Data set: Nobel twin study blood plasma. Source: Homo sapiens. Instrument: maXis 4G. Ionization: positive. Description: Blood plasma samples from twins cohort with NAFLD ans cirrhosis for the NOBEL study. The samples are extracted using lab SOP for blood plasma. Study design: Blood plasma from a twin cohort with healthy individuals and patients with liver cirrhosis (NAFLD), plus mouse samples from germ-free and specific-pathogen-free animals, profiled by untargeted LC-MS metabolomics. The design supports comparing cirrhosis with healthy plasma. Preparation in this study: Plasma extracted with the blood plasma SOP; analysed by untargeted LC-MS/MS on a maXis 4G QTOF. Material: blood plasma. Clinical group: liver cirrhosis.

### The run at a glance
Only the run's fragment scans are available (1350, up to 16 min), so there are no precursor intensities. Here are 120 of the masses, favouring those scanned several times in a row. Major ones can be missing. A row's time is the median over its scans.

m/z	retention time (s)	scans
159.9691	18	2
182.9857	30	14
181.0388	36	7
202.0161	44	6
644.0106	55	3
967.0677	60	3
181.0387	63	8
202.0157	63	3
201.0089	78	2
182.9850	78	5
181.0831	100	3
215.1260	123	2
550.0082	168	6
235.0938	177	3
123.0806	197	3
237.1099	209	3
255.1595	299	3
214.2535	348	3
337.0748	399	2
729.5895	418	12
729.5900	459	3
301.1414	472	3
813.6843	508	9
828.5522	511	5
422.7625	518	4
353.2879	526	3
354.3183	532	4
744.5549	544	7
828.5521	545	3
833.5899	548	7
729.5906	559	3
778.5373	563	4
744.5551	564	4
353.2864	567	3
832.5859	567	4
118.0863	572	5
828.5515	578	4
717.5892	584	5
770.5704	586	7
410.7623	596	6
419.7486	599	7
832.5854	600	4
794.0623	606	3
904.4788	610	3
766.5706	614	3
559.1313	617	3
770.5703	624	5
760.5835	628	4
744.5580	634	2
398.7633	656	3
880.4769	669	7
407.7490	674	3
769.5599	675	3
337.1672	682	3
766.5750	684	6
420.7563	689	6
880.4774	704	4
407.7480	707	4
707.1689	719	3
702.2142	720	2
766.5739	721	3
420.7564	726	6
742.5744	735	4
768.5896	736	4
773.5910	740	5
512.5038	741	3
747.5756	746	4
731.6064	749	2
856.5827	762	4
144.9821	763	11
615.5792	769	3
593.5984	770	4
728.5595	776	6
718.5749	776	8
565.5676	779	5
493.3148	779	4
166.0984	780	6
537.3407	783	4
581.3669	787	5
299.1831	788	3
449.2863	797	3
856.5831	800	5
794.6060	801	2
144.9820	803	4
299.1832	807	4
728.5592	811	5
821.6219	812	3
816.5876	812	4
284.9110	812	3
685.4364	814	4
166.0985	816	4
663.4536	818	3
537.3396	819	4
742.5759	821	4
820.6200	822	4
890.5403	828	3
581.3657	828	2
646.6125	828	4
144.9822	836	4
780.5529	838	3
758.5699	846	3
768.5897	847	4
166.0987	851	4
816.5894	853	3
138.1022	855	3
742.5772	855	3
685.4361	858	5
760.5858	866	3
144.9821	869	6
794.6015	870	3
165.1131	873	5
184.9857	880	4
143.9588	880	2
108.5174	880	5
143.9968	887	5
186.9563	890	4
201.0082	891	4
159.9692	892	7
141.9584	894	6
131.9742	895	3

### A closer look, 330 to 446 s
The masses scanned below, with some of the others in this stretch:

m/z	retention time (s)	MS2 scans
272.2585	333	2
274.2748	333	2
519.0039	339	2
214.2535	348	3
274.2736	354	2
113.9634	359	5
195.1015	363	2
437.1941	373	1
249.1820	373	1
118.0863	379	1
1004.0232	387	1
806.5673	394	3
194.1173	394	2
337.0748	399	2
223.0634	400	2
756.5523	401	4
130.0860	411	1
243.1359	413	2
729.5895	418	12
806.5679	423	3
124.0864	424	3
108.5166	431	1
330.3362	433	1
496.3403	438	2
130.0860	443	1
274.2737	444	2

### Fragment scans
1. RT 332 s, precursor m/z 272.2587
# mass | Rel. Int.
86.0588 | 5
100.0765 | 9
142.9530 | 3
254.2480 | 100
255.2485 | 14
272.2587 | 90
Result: Ion formula C16H34NO2+; adduct and structure open. This scan alone may not settle the call.
Fragment ions: m/z 272.2587 precursor | m/z 254.2480 C16H32NO+ (H2O lost) | m/z 100.0765 C5H10NO+

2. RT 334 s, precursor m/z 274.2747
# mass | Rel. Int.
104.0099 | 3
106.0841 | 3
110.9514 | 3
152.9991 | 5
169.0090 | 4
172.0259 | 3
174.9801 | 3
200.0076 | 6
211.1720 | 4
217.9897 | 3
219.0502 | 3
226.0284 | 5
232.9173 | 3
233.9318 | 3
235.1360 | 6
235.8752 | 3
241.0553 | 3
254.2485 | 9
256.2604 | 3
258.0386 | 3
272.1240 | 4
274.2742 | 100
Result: Best ion formula, uncertain: C16H36NO2+.

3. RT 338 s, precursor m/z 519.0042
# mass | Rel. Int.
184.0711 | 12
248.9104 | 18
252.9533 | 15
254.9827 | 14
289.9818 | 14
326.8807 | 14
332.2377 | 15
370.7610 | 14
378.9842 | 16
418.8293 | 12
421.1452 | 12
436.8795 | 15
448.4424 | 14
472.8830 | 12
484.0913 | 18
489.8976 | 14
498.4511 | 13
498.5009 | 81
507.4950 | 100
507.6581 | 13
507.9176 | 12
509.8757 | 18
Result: Reads as inorganic or metal-containing ion.

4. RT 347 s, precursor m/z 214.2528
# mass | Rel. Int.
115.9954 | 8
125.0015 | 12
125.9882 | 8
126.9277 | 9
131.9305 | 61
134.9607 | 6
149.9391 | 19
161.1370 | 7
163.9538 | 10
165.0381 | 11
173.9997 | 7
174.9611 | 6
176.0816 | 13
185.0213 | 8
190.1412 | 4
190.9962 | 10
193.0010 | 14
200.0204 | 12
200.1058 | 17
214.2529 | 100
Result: Best ion formula, uncertain: C14H32N+.

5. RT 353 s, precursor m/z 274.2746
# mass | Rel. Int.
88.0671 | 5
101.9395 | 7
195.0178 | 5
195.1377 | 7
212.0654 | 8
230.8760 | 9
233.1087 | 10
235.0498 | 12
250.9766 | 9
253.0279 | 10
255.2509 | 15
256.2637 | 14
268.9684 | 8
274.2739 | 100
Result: Best ion formula, uncertain: C16H36NO2+. This scan alone may not settle the call.

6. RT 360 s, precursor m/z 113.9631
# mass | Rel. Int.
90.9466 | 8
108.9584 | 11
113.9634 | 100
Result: Reads as inorganic or metal-containing ion. This scan alone may not settle the call.

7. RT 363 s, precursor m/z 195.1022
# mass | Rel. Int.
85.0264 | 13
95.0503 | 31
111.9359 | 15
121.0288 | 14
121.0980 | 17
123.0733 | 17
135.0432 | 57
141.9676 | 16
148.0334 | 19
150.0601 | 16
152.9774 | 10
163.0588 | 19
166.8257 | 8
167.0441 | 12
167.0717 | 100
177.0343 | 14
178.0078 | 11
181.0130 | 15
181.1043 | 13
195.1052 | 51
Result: Ion formula C11H15O3+; adduct and structure open. This scan alone may not settle the call.

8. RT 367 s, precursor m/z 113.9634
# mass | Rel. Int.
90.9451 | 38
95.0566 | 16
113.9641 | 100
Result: Reads as iron adduct ion (FeC2H4NO+). This scan alone may not settle the call.

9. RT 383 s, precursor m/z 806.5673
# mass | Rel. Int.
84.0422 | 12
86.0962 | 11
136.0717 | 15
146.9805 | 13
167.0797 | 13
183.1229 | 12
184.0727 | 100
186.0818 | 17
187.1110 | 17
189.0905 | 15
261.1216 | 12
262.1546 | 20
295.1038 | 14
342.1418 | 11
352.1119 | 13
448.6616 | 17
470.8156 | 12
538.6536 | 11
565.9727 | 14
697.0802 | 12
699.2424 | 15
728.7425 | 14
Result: Likely the lipid PC 38:6 (C46H80NO8P, [M+H]+).

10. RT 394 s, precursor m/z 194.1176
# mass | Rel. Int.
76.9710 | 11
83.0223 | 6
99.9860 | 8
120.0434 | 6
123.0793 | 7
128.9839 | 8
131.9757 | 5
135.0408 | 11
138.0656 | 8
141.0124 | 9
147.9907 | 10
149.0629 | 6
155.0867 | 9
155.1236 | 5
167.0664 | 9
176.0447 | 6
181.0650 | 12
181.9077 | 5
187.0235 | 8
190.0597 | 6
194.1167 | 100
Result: Best ion formula, uncertain: C11H16NO2+.

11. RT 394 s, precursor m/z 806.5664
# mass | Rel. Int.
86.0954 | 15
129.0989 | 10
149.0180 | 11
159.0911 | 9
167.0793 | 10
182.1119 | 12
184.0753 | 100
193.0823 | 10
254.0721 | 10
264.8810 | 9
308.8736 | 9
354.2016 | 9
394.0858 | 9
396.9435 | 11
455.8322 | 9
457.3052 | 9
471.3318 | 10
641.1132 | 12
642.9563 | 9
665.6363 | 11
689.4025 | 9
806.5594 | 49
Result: A weak lead: PC 38:6, C46H80NO8P, [M+H]+.
Fragment ions: m/z 457.3052 C25H46O5P+ | m/z 86.0954 C5H12N+

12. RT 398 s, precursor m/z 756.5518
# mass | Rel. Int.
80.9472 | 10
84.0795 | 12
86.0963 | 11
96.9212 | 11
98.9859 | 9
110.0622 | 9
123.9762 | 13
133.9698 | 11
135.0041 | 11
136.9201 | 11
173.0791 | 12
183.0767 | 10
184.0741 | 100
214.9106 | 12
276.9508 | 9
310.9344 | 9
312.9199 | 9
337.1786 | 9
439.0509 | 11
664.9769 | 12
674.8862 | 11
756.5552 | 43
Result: PC 34:3, C42H78NO8P, [M+H]+; phosphatidylcholine by its class-specific fragments.
Fragment ions: m/z 756.5552 precursor | m/z 86.0963 C5H12N+

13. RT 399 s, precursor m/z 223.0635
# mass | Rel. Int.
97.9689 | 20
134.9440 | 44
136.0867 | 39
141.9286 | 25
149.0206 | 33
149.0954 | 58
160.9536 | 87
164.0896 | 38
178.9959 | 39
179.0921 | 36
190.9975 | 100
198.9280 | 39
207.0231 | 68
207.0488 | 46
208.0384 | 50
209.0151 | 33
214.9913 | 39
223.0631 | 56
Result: Reads as calcium adduct ion (CaC10H15O3+). This scan alone may not settle the call.

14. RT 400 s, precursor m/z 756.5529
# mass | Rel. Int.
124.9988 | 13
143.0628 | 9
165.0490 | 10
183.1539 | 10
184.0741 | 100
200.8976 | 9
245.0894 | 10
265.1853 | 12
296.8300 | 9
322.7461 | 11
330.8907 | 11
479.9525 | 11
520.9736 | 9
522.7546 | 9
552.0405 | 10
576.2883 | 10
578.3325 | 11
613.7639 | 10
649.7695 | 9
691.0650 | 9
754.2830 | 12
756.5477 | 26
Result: [M+H]+ of PC 34:3, C42H78NO8P (rule-based lipid annotation).
Fragment ions: m/z 756.5477 precursor | m/z 124.9988 C2H6O4P+

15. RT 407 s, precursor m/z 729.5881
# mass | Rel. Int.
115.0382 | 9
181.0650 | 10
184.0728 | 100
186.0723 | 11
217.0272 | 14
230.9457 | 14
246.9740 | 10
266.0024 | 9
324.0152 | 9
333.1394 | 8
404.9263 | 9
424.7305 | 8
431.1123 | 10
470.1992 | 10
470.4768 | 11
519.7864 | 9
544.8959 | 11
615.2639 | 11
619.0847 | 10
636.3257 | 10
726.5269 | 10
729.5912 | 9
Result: Fragments are those of a sphingomyelin. Mass fits SM 36:2;O2, C41H81N2O6P, as [M+H]+.
Fragment ions: m/z 729.5912 precursor | m/z 181.0650 C13H9O+ | m/z 115.0382 C5H7O3+

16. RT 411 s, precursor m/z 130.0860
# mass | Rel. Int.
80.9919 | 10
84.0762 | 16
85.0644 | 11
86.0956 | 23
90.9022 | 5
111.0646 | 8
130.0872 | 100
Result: Ion formula C6H12NO2+; adduct and structure open.

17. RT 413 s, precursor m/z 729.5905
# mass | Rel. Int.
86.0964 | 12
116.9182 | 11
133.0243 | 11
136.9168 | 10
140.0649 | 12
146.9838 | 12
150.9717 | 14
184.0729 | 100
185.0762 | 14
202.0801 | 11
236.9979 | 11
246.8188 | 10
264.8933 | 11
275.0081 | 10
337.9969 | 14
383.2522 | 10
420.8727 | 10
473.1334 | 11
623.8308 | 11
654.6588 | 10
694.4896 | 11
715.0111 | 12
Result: Likely the lipid SM 36:2;O2 (C41H81N2O6P, [M+H]+).

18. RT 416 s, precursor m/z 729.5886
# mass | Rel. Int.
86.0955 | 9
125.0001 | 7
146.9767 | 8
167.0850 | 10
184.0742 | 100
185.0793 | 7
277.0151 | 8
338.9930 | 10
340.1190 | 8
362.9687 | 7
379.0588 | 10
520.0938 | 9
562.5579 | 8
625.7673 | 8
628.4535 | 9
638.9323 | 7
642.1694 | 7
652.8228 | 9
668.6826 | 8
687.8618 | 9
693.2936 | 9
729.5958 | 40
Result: Likely the lipid SM 36:2;O2 (C41H81N2O6P, [M+H]+).
Fragment ions: m/z 729.5958 precursor | m/z 562.5579 C37H72NO2+ | m/z 167.0850 C13H11+ | m/z 125.0001 C2H6O4P+ | m/z 86.0955 C5H12N+

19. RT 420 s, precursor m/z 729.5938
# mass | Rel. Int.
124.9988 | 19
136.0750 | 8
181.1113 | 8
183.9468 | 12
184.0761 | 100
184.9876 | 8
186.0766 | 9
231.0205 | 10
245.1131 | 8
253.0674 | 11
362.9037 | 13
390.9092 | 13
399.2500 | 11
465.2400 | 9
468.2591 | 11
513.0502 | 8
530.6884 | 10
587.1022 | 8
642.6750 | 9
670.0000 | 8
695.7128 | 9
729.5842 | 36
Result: Likely the lipid SM 36:2;O2 (C41H81N2O6P, [M+H]+). This scan alone may not settle the call.
Fragment ions: m/z 729.5842 precursor | m/z 136.0750 C8H10NO+ | m/z 124.9988 C4HN2O3+

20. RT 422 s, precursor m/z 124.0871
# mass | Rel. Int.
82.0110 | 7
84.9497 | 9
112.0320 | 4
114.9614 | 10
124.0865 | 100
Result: Best ion formula, uncertain: C6H10N3+.

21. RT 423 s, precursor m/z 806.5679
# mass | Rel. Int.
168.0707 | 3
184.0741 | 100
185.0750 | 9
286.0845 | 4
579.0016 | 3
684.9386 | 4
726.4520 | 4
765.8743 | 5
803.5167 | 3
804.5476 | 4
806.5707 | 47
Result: Likely the lipid PC 38:6 (C46H80NO8P, [M+H]+).

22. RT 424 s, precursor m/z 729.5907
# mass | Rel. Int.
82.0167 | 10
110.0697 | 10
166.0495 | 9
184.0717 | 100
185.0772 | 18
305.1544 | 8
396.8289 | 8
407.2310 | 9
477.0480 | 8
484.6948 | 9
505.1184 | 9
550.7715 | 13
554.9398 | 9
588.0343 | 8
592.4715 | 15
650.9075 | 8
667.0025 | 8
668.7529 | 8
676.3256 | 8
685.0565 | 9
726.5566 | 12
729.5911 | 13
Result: Best ion formula, uncertain: C41H82N2O6P+.

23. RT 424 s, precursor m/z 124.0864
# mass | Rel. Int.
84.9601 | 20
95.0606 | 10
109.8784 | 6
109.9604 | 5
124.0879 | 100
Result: Ion formula C6H10N3+; adduct and structure open. This scan alone may not settle the call.

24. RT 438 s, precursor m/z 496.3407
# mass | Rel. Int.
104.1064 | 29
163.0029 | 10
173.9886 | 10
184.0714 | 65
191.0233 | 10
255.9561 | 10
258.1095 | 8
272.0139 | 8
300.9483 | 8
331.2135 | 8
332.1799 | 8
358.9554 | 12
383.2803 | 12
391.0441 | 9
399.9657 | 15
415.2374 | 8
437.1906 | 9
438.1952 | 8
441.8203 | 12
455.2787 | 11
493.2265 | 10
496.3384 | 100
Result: Ion formula C24H51NO7P+; adduct and structure open.

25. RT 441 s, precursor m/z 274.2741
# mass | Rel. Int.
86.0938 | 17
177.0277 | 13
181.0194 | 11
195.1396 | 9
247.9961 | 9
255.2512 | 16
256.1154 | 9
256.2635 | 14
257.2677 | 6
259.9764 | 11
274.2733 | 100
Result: Best ion formula, uncertain: C16H36NO2+.

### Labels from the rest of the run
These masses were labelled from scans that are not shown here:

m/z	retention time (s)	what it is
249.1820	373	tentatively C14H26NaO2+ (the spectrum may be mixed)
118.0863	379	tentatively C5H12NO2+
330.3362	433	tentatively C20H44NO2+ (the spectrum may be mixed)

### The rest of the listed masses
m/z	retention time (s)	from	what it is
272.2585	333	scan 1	probably C16H34NO2+
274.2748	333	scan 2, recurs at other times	tentatively C16H36NO2+ (perhaps background, or a peak's tail)
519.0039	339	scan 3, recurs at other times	probably an inorganic or metal-containing ion (perhaps background, or a peak's tail)
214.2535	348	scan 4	tentatively C14H32N+
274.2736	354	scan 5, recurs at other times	tentatively C16H36NO2+ (perhaps background, or a peak's tail)
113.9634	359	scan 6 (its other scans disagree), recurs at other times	probably an inorganic or metal-containing ion (perhaps background, or a peak's tail)
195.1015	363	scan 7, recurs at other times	probably C11H15O3+ (perhaps background, or a peak's tail)
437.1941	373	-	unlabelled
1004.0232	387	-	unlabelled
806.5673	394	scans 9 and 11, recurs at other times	likely PC 38:6, C46H80NO8P [M+H]+ (perhaps background, or a peak's tail)
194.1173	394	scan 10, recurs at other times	tentatively C11H16NO2+ (perhaps background, or a peak's tail)
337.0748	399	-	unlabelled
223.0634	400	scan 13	probably a calcium adduct ion
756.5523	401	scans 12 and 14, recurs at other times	PC 34:3, C42H78NO8P [M+H]+ (perhaps background, or a peak's tail)
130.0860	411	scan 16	probably C6H12NO2+
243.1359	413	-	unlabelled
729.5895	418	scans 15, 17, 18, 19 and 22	SM 36:2;O2, C41H81N2O6P [M+H]+
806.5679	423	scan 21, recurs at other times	likely PC 38:6, C46H80NO8P [M+H]+ (perhaps background, or a peak's tail)
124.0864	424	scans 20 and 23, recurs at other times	tentatively C6H10N3+ (perhaps background, or a peak's tail)
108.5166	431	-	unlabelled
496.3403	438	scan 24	probably C24H51NO7P+
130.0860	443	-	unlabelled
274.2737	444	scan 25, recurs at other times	tentatively C16H36NO2+ (perhaps background, or a peak's tail)